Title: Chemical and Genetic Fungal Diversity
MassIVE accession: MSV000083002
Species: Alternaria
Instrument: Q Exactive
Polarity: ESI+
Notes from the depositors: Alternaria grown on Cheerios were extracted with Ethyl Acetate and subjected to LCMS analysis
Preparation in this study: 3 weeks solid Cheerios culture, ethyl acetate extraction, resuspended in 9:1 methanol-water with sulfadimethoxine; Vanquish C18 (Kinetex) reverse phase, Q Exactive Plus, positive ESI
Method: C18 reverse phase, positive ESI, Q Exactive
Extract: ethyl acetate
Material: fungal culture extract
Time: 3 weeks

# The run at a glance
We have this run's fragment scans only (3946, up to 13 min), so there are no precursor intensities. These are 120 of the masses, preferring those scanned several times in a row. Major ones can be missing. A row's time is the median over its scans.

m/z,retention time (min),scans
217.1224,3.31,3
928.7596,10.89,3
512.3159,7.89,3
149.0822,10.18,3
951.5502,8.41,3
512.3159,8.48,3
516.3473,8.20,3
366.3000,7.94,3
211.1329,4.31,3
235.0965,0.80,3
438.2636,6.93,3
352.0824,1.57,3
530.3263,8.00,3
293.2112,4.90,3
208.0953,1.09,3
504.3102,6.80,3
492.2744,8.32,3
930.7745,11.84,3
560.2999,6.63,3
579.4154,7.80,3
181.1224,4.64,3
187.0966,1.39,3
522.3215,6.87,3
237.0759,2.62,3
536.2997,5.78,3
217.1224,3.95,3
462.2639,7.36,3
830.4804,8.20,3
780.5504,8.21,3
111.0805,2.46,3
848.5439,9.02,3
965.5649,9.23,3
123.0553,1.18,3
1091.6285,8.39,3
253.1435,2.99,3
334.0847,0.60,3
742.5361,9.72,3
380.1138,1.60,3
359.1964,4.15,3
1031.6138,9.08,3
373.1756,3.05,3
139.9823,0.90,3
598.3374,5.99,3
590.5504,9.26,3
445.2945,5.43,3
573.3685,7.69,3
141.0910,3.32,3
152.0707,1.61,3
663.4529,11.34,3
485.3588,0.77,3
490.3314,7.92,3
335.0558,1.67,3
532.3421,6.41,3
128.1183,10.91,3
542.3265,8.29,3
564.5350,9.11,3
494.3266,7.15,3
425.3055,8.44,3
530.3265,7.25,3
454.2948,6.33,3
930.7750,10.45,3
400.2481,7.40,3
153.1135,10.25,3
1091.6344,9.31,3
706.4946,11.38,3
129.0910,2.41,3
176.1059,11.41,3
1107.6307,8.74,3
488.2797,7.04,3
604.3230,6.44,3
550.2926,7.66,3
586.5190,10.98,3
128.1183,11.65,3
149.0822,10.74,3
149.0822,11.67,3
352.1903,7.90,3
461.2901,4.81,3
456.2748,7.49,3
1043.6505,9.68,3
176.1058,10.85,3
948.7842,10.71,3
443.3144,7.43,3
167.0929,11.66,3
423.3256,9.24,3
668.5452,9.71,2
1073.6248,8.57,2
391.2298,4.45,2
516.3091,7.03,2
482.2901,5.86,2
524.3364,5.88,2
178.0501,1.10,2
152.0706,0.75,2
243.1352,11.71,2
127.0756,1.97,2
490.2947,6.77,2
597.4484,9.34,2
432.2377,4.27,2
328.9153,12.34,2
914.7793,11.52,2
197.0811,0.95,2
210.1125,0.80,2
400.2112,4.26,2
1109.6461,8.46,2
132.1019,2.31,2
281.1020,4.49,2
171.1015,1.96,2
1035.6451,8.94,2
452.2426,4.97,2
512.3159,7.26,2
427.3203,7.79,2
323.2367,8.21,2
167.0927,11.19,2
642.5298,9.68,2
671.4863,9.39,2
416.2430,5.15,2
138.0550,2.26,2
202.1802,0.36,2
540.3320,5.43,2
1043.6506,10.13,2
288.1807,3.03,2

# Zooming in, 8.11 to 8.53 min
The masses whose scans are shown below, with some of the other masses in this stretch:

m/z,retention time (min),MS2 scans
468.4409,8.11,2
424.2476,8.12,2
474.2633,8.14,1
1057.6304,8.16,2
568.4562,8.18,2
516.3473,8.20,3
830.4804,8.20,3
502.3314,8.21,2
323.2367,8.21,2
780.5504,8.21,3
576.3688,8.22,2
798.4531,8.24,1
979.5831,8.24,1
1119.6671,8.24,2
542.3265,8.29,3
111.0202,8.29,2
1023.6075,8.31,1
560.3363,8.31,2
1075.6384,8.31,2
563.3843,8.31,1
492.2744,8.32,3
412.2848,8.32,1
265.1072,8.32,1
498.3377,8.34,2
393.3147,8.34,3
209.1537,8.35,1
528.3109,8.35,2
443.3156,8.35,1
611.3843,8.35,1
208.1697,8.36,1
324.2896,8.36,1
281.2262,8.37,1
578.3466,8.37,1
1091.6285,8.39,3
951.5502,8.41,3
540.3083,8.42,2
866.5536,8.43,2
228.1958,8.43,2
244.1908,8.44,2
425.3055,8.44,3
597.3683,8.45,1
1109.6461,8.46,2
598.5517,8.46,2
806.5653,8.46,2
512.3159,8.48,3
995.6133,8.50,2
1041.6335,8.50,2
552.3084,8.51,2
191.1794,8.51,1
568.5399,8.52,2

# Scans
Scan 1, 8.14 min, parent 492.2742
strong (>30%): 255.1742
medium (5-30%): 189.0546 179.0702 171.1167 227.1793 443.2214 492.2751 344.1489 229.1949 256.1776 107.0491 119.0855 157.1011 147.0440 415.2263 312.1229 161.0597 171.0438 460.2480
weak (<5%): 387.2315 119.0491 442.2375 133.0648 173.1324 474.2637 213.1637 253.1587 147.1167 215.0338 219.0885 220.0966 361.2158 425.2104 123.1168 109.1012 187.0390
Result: Best ion formula, uncertain: C30H38NO5+. Confidence 0.59.
Fragment ions: 107.0491 = C7H7O+; 119.0491 = C8H7O+; 119.0855 = C9H11+; 133.0648 = C9H9O+; 147.0440 = C9H7O2+; 157.1011 = C12H13+; 161.0597 = C10H9O2+; 171.0438 = C11H7O2+; 171.1167 = C13H15+; 173.1324 = C13H17+; 179.0702 = C10H11O3+; 189.0546 = C11H9O3+; 227.1793 = C17H23+; 229.1949 = C17H25+; 255.1742 = C18H23O+; 312.1229 = C18H18NO4+; 344.1489 = C19H22NO5+; 387.2315 = C27H31O2+; 415.2263 = C28H31O3+ (C2H7NO2 lost); 442.2375 = C29H32NO3+; 443.2214 = C29H31O4+; 460.2480 = C29H34NO4+ (CH4O lost); 474.2637 = C30H36NO4+ (H2O lost); 492.2751 = C30H38NO5+ precursor

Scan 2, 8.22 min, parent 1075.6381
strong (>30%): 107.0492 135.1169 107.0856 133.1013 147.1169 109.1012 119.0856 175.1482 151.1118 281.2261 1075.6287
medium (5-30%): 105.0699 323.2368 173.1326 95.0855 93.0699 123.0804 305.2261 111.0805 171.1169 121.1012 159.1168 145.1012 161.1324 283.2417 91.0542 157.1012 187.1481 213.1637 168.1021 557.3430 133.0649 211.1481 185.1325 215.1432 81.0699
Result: Low-mass fragments fit 173.1326 C13H17+, 171.1169 C13H15+, 168.1021 C9H14NO2+, 161.1324 C12H17+, 159.1168 C12H15+, 157.1012 C12H13+, 151.1118 C10H15O+, 145.1012 C11H13+, 123.0804 C8H11O+, 119.0856 C9H11+, 111.0805 C7H11O+, 109.1012 C8H13+, 107.0856 C8H11+, 107.0492 C7H7O+, 105.0699 C8H9+, 95.0855 C7H11+, 93.0699 C7H9+, 91.0542 C7H7+, 81.0699 C6H9+. Possible markers: 91.0542 (benzyl or tropylium).

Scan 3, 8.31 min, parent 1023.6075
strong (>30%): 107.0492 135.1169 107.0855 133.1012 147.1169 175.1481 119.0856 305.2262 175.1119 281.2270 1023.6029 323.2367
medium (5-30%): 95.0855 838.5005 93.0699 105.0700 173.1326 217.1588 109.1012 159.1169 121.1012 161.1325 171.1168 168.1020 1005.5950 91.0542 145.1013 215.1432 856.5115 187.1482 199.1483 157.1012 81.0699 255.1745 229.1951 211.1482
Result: Losses from the precursor: H2O to 1005.5950. Low-mass fragments fit 173.1326 C13H17+, 171.1168 C13H15+, 168.1020 C9H14NO2+, 161.1325 C12H17+, 159.1169 C12H15+, 157.1012 C12H13+, 145.1013 C11H13+, 119.0856 C9H11+, 109.1012 C8H13+, 107.0855 C8H11+, 107.0492 C7H7O+, 105.0700 C8H9+, 95.0855 C7H11+, 93.0699 C7H9+, 91.0542 C7H7+, 81.0699 C6H9+. Possible markers: 91.0542 (benzyl or tropylium).

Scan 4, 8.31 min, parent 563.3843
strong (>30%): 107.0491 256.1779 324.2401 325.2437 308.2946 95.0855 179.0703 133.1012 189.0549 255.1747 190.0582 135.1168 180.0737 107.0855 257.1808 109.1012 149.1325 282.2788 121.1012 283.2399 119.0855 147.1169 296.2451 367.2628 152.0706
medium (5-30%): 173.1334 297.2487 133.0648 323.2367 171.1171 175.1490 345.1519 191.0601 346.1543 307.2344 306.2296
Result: Low-mass fragments fit 171.1171 C13H15+, 152.0706 C8H10NO2+, 149.1325 C11H17+, 119.0855 C9H11+, 109.1012 C8H13+, 107.0855 C8H11+, 107.0491 C7H7O+, 95.0855 C7H11+.

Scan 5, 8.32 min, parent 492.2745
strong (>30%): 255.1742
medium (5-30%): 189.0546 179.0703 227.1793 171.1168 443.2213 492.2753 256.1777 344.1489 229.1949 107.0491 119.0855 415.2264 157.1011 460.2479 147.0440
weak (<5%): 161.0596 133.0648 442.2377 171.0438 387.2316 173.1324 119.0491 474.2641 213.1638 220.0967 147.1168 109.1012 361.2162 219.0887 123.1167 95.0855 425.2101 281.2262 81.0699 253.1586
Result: Best ion formula, uncertain: C30H38NO5+. Confidence 0.59.
Fragment ions: 107.0491 = C7H7O+; 119.0855 = C9H11+; 133.0648 = C9H9O+; 147.0440 = C9H7O2+; 157.1011 = C12H13+; 161.0596 = C10H9O2+; 171.0438 = C11H7O2+; 171.1168 = C13H15+; 179.0703 = C10H11O3+; 189.0546 = C11H9O3+; 227.1793 = C17H23+; 229.1949 = C17H25+; 255.1742 = C18H23O+; 344.1489 = C19H22NO5+; 387.2316 = C27H31O2+; 415.2264 = C28H31O3+ (C2H7NO2 lost); 442.2377 = C29H32NO3+; 443.2213 = C29H31O4+; 460.2479 = C29H34NO4+ (CH4O lost); 492.2753 = C30H38NO5+ precursor

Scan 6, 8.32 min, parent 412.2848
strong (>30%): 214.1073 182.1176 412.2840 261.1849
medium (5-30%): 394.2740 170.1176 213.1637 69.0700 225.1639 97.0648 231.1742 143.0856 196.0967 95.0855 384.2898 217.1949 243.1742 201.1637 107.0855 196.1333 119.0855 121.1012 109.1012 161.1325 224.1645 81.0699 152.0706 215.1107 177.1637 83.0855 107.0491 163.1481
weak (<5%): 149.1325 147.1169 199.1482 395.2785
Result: The ion is C26H38NO3+. Confidence 0.99. Likely class: Prenol lipids.
Fragment ions: 69.0700 = C5H9+; 81.0699 = C6H9+; 83.0855 = C6H11+; 95.0855 = C7H11+; 97.0648 = C6H9O+; 107.0491 = C7H7O+; 107.0855 = C8H11+; 109.1012 = C8H13+; 119.0855 = C9H11+; 143.0856 = C11H11+; 149.1325 = C11H17+; 152.0706 = C8H10NO2+; 161.1325 = C12H17+; 163.1481 = C12H19+; 170.1176 = C9H16NO2+; 177.1637 = C13H21+; 182.1176 = C10H16NO2+; 196.0967 = C10H14NO3+; 196.1333 = C11H18NO2+; 199.1482 = C15H19+; 201.1637 = C15H21+; 213.1637 = C16H21+; 217.1949 = C16H25+; 224.1645 = C13H22NO2+; 225.1639 = C17H21+; 231.1742 = C16H23O+; 243.1742 = C17H23O+; 261.1849 = C17H25O2+; 384.2898 = C25H38NO2+ (CO lost); 394.2740 = C26H36NO2+ (H2O lost); 412.2840 = C26H38NO3+ precursor

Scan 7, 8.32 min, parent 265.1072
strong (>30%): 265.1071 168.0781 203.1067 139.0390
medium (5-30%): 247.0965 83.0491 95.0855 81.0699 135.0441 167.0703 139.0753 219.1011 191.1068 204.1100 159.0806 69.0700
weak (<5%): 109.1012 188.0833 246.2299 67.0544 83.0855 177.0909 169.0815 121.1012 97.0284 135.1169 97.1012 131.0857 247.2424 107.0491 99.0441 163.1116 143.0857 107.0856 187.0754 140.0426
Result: The ion is C14H17O5+. Confidence 1.00.
Fragment ions: 67.0544 = C5H7+; 69.0700 = C5H9+; 81.0699 = C6H9+; 83.0491 = C5H7O+; 83.0855 = C6H11+; 95.0855 = C7H11+; 97.0284 = C5H5O2+; 109.1012 = C8H13+; 135.0441 = C8H7O2+; 139.0390 = C7H7O3+; 139.0753 = C8H11O2+; 159.0806 = C11H11O+; 167.0703 = C9H11O3+ (C5H6O2 lost); 168.0781 = C9H12O3+•; 177.0909 = C11H13O2+ (C3H4O3 lost); 191.1068 = C12H15O2+ (C2H2O3 lost); 203.1067 = C13H15O2+ (CH2O3 lost); 219.1011 = C13H15O3+ (CH2O2 lost); 247.0965 = C14H15O4+ (H2O lost); 265.1071 = C14H17O5+ precursor

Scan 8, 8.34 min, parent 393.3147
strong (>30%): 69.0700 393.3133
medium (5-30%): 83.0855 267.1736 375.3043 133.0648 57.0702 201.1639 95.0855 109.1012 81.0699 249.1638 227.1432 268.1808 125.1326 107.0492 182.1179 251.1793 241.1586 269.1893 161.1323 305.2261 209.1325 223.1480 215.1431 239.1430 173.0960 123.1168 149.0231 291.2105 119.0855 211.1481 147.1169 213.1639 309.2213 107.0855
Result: The ion is C28H41O+. Confidence 0.96.
Fragment ions: 57.0702 = C4H9+; 69.0700 = C5H9+; 81.0699 = C6H9+; 83.0855 = C6H11+; 95.0855 = C7H11+; 107.0492 = C7H7O+; 107.0855 = C8H11+; 109.1012 = C8H13+; 119.0855 = C9H11+; 123.1168 = C9H15+; 125.1326 = C9H17+; 133.0648 = C9H9O+; 161.1323 = C12H17+; 173.0960 = C12H13O+; 201.1639 = C15H21+; 209.1325 = C16H17+; 211.1481 = C16H19+; 213.1639 = C16H21+; 215.1431 = C15H19O+; 223.1480 = C17H19+; 227.1432 = C16H19O+; 239.1430 = C17H19O+; 241.1586 = C17H21O+; 249.1638 = C19H21+; 251.1793 = C19H23+; 267.1736 = C19H23O+; 269.1893 = C19H25O+; 291.2105 = C22H27+; 305.2261 = C23H29+ (C5H12O lost); 309.2213 = C22H29O+ (C6H12 lost); 375.3043 = C28H39+ (H2O lost); 393.3133 = C28H41O+ precursor

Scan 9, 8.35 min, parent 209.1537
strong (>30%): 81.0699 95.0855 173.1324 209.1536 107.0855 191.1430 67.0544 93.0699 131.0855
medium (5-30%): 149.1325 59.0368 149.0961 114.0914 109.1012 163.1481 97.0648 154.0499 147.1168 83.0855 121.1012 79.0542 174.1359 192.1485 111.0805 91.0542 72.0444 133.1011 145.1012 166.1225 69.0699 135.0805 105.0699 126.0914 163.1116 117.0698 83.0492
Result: The ion is C13H21O2+. Confidence 1.00.
Fragment ions: 67.0544 = C5H7+; 69.0699 = C5H9+; 79.0542 = C6H7+; 81.0699 = C6H9+; 83.0492 = C5H7O+; 83.0855 = C6H11+; 91.0542 = C7H7+; 93.0699 = C7H9+; 95.0855 = C7H11+; 97.0648 = C6H9O+; 105.0699 = C8H9+; 107.0855 = C8H11+; 109.1012 = C8H13+; 111.0805 = C7H11O+ (C6H10O lost); 131.0855 = C10H11+; 135.0805 = C9H11O+ (C4H10O lost); 145.1012 = C11H13+; 149.0961 = C10H13O+ (C3H8O lost); 149.1325 = C11H17+ (C2H4O2 lost); 163.1116 = C11H15O+ (C2H6O lost); 163.1481 = C12H19+ (CH2O2 lost); 173.1324 = C13H17+ (2 H2O lost); 191.1430 = C13H19O+ (H2O lost); 209.1536 = C13H21O2+ precursor

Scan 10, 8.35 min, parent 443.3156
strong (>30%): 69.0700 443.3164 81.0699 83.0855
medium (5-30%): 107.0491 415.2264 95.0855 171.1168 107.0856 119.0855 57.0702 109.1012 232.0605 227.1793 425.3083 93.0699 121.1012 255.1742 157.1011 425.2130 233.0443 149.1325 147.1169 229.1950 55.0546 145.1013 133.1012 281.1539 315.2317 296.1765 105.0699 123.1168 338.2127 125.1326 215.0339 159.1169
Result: The ion is C28H43O4+. Confidence 1.00.
Fragment ions: 55.0546 = C4H7+; 57.0702 = C4H9+; 69.0700 = C5H9+; 81.0699 = C6H9+; 83.0855 = C6H11+; 93.0699 = C7H9+; 95.0855 = C7H11+; 105.0699 = C8H9+; 107.0491 = C7H7O+; 107.0856 = C8H11+; 109.1012 = C8H13+; 119.0855 = C9H11+; 123.1168 = C9H15+; 125.1326 = C9H17+; 145.1013 = C11H13+; 149.1325 = C11H17+; 157.1011 = C12H13+; 159.1169 = C12H15+; 171.1168 = C13H15+; 227.1793 = C17H23+; 229.1950 = C17H25+; 255.1742 = C18H23O+; 315.2317 = C21H31O2+; 443.3164 = C28H43O4+ precursor

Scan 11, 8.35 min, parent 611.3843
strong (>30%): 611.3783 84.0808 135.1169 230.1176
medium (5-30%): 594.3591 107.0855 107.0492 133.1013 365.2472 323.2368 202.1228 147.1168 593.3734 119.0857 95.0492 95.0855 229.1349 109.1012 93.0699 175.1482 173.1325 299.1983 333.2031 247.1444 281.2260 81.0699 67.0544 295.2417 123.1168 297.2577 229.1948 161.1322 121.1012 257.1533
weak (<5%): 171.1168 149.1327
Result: Losses from the precursor: NH3 to 594.3591, H2O to 593.3734. Candidate ion formulas, none certain: C39H51N2O4+ 0.79; C31H55N4O6S+ 0.21. If right, neutral C39H50N2O4, [M+H]+. Under C39H51N2O4+: fragment formulas: 594.3591 C39H48NO4+, 593.3734 C39H49N2O3+, 365.2472 C25H33O2+, 323.2368 C23H31O+, 297.2577 C22H33+, 295.2417 C22H31+, 281.2260 C21H29+, 257.1533 C17H21O2+, 247.1444 C14H19N2O2+, 230.1176 C14H16NO2+, 229.1948 C17H25+, 202.1228 C13H16NO+, 175.1482 C13H19+, 173.1325 C13H17+, 171.1168 C13H15+, 161.1322 C12H17+, 149.1327 C11H17+, 123.1168 C9H15+, 119.0857 C9H11+, 109.1012 C8H13+, 107.0855 C8H11+, 107.0492 C7H7O+, 95.0855 C7H11+, 95.0492 C6H7O+, 93.0699 C7H9+, 84.0808 C5H10N+, 81.0699 C6H9+, 67.0544 C5H7+.

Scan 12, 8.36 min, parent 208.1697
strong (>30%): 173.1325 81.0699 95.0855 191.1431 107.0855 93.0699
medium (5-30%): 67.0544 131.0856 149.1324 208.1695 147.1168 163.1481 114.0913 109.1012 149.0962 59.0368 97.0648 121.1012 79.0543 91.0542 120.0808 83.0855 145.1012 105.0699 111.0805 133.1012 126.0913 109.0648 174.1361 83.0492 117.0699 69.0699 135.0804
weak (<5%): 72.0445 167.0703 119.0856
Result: A weak lead: FA 13:3 amide, C13H21NO, [M+H]+. Confidence 0.54.
Fragment ions: 67.0544 = C5H7+; 69.0699 = C5H9+; 72.0445 = C3H6NO+; 79.0543 = C6H7+; 81.0699 = C6H9+; 83.0492 = C5H7O+; 83.0855 = C6H11+; 91.0542 = C7H7+; 93.0699 = C7H9+; 95.0855 = C7H11+; 97.0648 = C6H9O+; 105.0699 = C8H9+; 107.0855 = C8H11+; 109.0648 = C7H9O+ (C6H13N lost); 109.1012 = C8H13+ (C5H9NO lost); 111.0805 = C7H11O+ (C6H11N lost); 114.0913 = C6H12NO+ (C7H10 lost); 119.0856 = C9H11+ (C4H11NO lost); 120.0808 = C8H10N+ (C5H12O lost); 126.0913 = C7H12NO+ (C6H10 lost); 131.0856 = C10H11+; 135.0804 = C9H11O+ (C4H11N lost); 145.1012 = C11H13+; 149.0962 = C10H13O+ (C3H9N lost); 149.1324 = C11H17+ (C2H5NO lost); 163.1481 = C12H19+ (CH3NO lost); 173.1325 = C13H17+ (H2O + NH3 lost); 191.1431 = C13H19O+ (NH3 lost); 208.1695 = C13H22NO+ precursor

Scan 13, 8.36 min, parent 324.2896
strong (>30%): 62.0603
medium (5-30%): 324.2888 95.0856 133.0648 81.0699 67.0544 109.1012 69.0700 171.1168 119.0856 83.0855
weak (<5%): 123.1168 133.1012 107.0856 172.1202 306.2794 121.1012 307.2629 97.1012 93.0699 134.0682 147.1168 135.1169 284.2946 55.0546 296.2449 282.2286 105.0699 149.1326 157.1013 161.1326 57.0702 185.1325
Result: [M+H]+ of NAE 18:2, C20H37NO2. Confidence 0.95.
Fragment ions: 62.0603 = C2H8NO+; 67.0544 = C5H7+; 69.0700 = C5H9+; 81.0699 = C6H9+; 83.0855 = C6H11+; 95.0856 = C7H11+; 107.0856 = C8H11+; 109.1012 = C8H13+; 119.0856 = C9H11+; 123.1168 = C9H15+; 133.0648 = C9H9O+; 171.1168 = C13H15+; 306.2794 = C20H36NO+ (H2O lost); 324.2888 = C20H38NO2+ precursor

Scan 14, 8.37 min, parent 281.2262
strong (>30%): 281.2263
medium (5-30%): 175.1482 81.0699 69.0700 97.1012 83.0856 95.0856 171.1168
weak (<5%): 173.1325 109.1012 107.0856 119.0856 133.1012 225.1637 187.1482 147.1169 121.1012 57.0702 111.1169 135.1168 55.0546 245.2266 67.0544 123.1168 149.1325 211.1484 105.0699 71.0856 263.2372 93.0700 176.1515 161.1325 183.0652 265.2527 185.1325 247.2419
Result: Best ion formula, uncertain: C21H29+. Confidence 0.78.
Fragment ions: 55.0546 = C4H7+; 57.0702 = C4H9+; 67.0544 = C5H7+; 69.0700 = C5H9+; 71.0856 = C5H11+; 81.0699 = C6H9+; 83.0856 = C6H11+; 93.0700 = C7H9+; 95.0856 = C7H11+; 97.1012 = C7H13+; 105.0699 = C8H9+; 107.0856 = C8H11+; 109.1012 = C8H13+; 111.1169 = C8H15+; 119.0856 = C9H11+; 123.1168 = C9H15+; 149.1325 = C11H17+; 161.1325 = C12H17+; 171.1168 = C13H15+; 173.1325 = C13H17+; 175.1482 = C13H19+; 185.1325 = C14H17+ (C7H12 lost); 187.1482 = C14H19+ (C7H10 lost); 211.1484 = C16H19+ (C5H10 lost); 225.1637 = C17H21+ (C4H8 lost); 281.2263 = C21H29+ precursor

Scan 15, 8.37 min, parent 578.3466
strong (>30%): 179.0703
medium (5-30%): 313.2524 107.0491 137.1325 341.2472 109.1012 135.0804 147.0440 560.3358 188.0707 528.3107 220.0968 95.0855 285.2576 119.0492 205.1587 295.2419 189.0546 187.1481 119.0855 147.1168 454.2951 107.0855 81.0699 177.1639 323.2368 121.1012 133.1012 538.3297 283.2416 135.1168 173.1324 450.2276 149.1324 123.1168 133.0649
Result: Best ion formula, uncertain: C35H48NO6+. Another ion of the same compound would help confirm this. Confidence 0.50.
Fragment ions: 81.0699 = C6H9+; 95.0855 = C7H11+; 107.0491 = C7H7O+; 107.0855 = C8H11+; 109.1012 = C8H13+; 119.0492 = C8H7O+; 119.0855 = C9H11+; 123.1168 = C9H15+; 133.0649 = C9H9O+; 135.0804 = C9H11O+; 137.1325 = C10H17+; 147.0440 = C9H7O2+; 149.1324 = C11H17+; 173.1324 = C13H17+; 177.1639 = C13H21+; 179.0703 = C10H11O3+; 187.1481 = C14H19+; 188.0707 = C11H10NO2+; 189.0546 = C11H9O3+; 205.1587 = C14H21O+; 220.0968 = C12H14NO3+; 283.2416 = C21H31+; 285.2576 = C21H33+; 295.2419 = C22H31+; 313.2524 = C22H33O+; 323.2368 = C23H31O+; 341.2472 = C23H33O2+; 450.2276 = C27H32NO5+; 454.2951 = C28H40NO4+; 528.3107 = C34H42NO4+; 560.3358 = C35H46NO5+ (H2O lost)

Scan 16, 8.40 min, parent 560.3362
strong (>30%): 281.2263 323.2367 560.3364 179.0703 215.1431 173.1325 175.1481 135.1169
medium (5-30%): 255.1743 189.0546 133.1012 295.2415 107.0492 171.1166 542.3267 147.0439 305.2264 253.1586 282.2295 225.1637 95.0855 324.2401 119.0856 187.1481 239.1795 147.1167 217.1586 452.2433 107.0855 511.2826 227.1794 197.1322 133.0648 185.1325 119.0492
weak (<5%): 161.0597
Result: Best ion formula, uncertain: C35H46NO5+. This scan alone may not settle the call. Confidence 0.73.
Fragment ions: 95.0855 = C7H11+; 107.0492 = C7H7O+; 107.0855 = C8H11+; 119.0492 = C8H7O+; 119.0856 = C9H11+; 133.0648 = C9H9O+; 147.0439 = C9H7O2+; 161.0597 = C10H9O2+; 171.1166 = C13H15+; 173.1325 = C13H17+; 175.1481 = C13H19+; 179.0703 = C10H11O3+; 185.1325 = C14H17+; 187.1481 = C14H19+; 189.0546 = C11H9O3+; 197.1322 = C15H17+; 215.1431 = C15H19O+; 217.1586 = C15H21O+; 225.1637 = C17H21+; 227.1794 = C17H23+; 239.1795 = C18H23+; 253.1586 = C18H21O+; 255.1743 = C18H23O+; 281.2263 = C21H29+; 295.2415 = C22H31+; 305.2264 = C23H29+; 323.2367 = C23H31O+; 452.2433 = C27H34NO5+; 511.2826 = C34H39O4+; 542.3267 = C35H44NO4+ (H2O lost); 560.3364 = C35H46NO5+ precursor

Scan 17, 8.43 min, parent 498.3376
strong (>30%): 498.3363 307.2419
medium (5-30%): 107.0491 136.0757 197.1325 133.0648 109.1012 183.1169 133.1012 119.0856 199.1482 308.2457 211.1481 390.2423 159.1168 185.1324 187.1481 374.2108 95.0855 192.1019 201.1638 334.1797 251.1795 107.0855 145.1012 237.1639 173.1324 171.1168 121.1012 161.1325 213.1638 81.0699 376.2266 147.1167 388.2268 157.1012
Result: Low-mass fragments fit 173.1324 C13H17+, 171.1168 C13H15+, 161.1325 C12H17+, 159.1168 C12H15+, 157.1012 C12H13+, 145.1012 C11H13+, 136.0757 C8H10NO+, 119.0856 C9H11+, 109.1012 C8H13+, 107.0855 C8H11+, 107.0491 C7H7O+, 95.0855 C7H11+, 81.0699 C6H9+. Possible markers: 136.0757 (tyrosine immonium). Candidate ion formulas, none certain: C34H44NO2+ 0.43.

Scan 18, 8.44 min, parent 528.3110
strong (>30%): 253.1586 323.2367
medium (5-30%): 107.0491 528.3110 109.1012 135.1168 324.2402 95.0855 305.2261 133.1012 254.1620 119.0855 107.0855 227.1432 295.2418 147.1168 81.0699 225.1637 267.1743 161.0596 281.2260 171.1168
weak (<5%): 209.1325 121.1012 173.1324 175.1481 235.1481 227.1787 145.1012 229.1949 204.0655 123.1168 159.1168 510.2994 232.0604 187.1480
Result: The ion is C34H42NO4+. Confidence 0.94.
Fragment ions: 81.0699 = C6H9+; 95.0855 = C7H11+; 107.0491 = C7H7O+; 107.0855 = C8H11+; 109.1012 = C8H13+; 119.0855 = C9H11+; 123.1168 = C9H15+; 145.1012 = C11H13+; 161.0596 = C10H9O2+; 171.1168 = C13H15+; 173.1324 = C13H17+; 175.1481 = C13H19+; 204.0655 = C11H10NO3+; 209.1325 = C16H17+; 225.1637 = C17H21+; 227.1432 = C16H19O+; 227.1787 = C17H23+; 229.1949 = C17H25+; 235.1481 = C18H19+; 253.1586 = C18H21O+; 267.1743 = C19H23O+; 281.2260 = C21H29+; 295.2418 = C22H31+; 305.2261 = C23H29+; 323.2367 = C23H31O+; 528.3110 = C34H42NO4+ precursor

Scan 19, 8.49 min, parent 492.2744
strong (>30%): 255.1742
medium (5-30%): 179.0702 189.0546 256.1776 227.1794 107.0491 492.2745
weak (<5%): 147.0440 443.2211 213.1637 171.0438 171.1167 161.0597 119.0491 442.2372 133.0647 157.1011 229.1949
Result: Best ion formula, uncertain: C30H38NO5+. Confidence 0.59.
Fragment ions: 107.0491 = C7H7O+; 147.0440 = C9H7O2+; 179.0702 = C10H11O3+; 189.0546 = C11H9O3+; 227.1794 = C17H23+; 255.1742 = C18H23O+; 492.2745 = C30H38NO5+ precursor

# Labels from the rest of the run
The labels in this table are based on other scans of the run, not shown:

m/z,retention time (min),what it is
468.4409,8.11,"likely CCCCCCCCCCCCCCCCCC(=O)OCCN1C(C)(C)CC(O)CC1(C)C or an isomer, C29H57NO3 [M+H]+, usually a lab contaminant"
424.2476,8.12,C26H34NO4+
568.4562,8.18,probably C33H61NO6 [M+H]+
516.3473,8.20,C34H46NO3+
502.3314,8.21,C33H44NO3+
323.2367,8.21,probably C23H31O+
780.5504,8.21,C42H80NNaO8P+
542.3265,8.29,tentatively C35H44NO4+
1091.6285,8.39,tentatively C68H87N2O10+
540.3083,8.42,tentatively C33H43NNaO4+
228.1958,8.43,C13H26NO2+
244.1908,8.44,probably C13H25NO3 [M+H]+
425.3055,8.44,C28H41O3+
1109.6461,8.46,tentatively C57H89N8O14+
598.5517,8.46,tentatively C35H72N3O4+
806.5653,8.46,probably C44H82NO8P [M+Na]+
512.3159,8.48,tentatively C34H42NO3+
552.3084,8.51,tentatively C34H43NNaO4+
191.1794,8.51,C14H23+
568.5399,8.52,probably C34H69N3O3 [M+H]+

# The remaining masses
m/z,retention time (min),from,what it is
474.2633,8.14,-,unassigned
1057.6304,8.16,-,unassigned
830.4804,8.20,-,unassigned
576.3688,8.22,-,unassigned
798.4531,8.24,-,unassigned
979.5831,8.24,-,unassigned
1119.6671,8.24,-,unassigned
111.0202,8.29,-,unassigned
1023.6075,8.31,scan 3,unassigned
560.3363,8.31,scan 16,tentatively C35H46NO5+
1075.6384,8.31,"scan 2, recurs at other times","unassigned (perhaps background, or a peak's tail)"
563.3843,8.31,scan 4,unassigned
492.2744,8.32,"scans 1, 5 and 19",tentatively C30H38NO5+
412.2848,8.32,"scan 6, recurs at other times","C26H38NO3+ (perhaps background, or a peak's tail)"
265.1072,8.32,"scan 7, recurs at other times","C14H17O5+ (perhaps background, or a peak's tail)"
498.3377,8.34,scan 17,unassigned
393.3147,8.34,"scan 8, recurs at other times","C28H41O+ (perhaps background, or a peak's tail)"
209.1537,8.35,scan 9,C13H21O2+
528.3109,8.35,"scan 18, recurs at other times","C34H42NO4+ (perhaps background, or a peak's tail)"
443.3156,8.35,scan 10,C28H43O4+
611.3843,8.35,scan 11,unassigned
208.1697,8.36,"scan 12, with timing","tentatively FA 13:3 amide, C13H21NO [M+H]+, though it may just be [M+H-2H2O]+ of the molecule that gives 244.1908 (C13H25NO3)"
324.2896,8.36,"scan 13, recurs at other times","NAE 18:2, C20H37NO2 [M+H]+ (perhaps background, or a peak's tail)"
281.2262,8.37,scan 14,tentatively C21H29+
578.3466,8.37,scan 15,tentatively C35H48NO6+
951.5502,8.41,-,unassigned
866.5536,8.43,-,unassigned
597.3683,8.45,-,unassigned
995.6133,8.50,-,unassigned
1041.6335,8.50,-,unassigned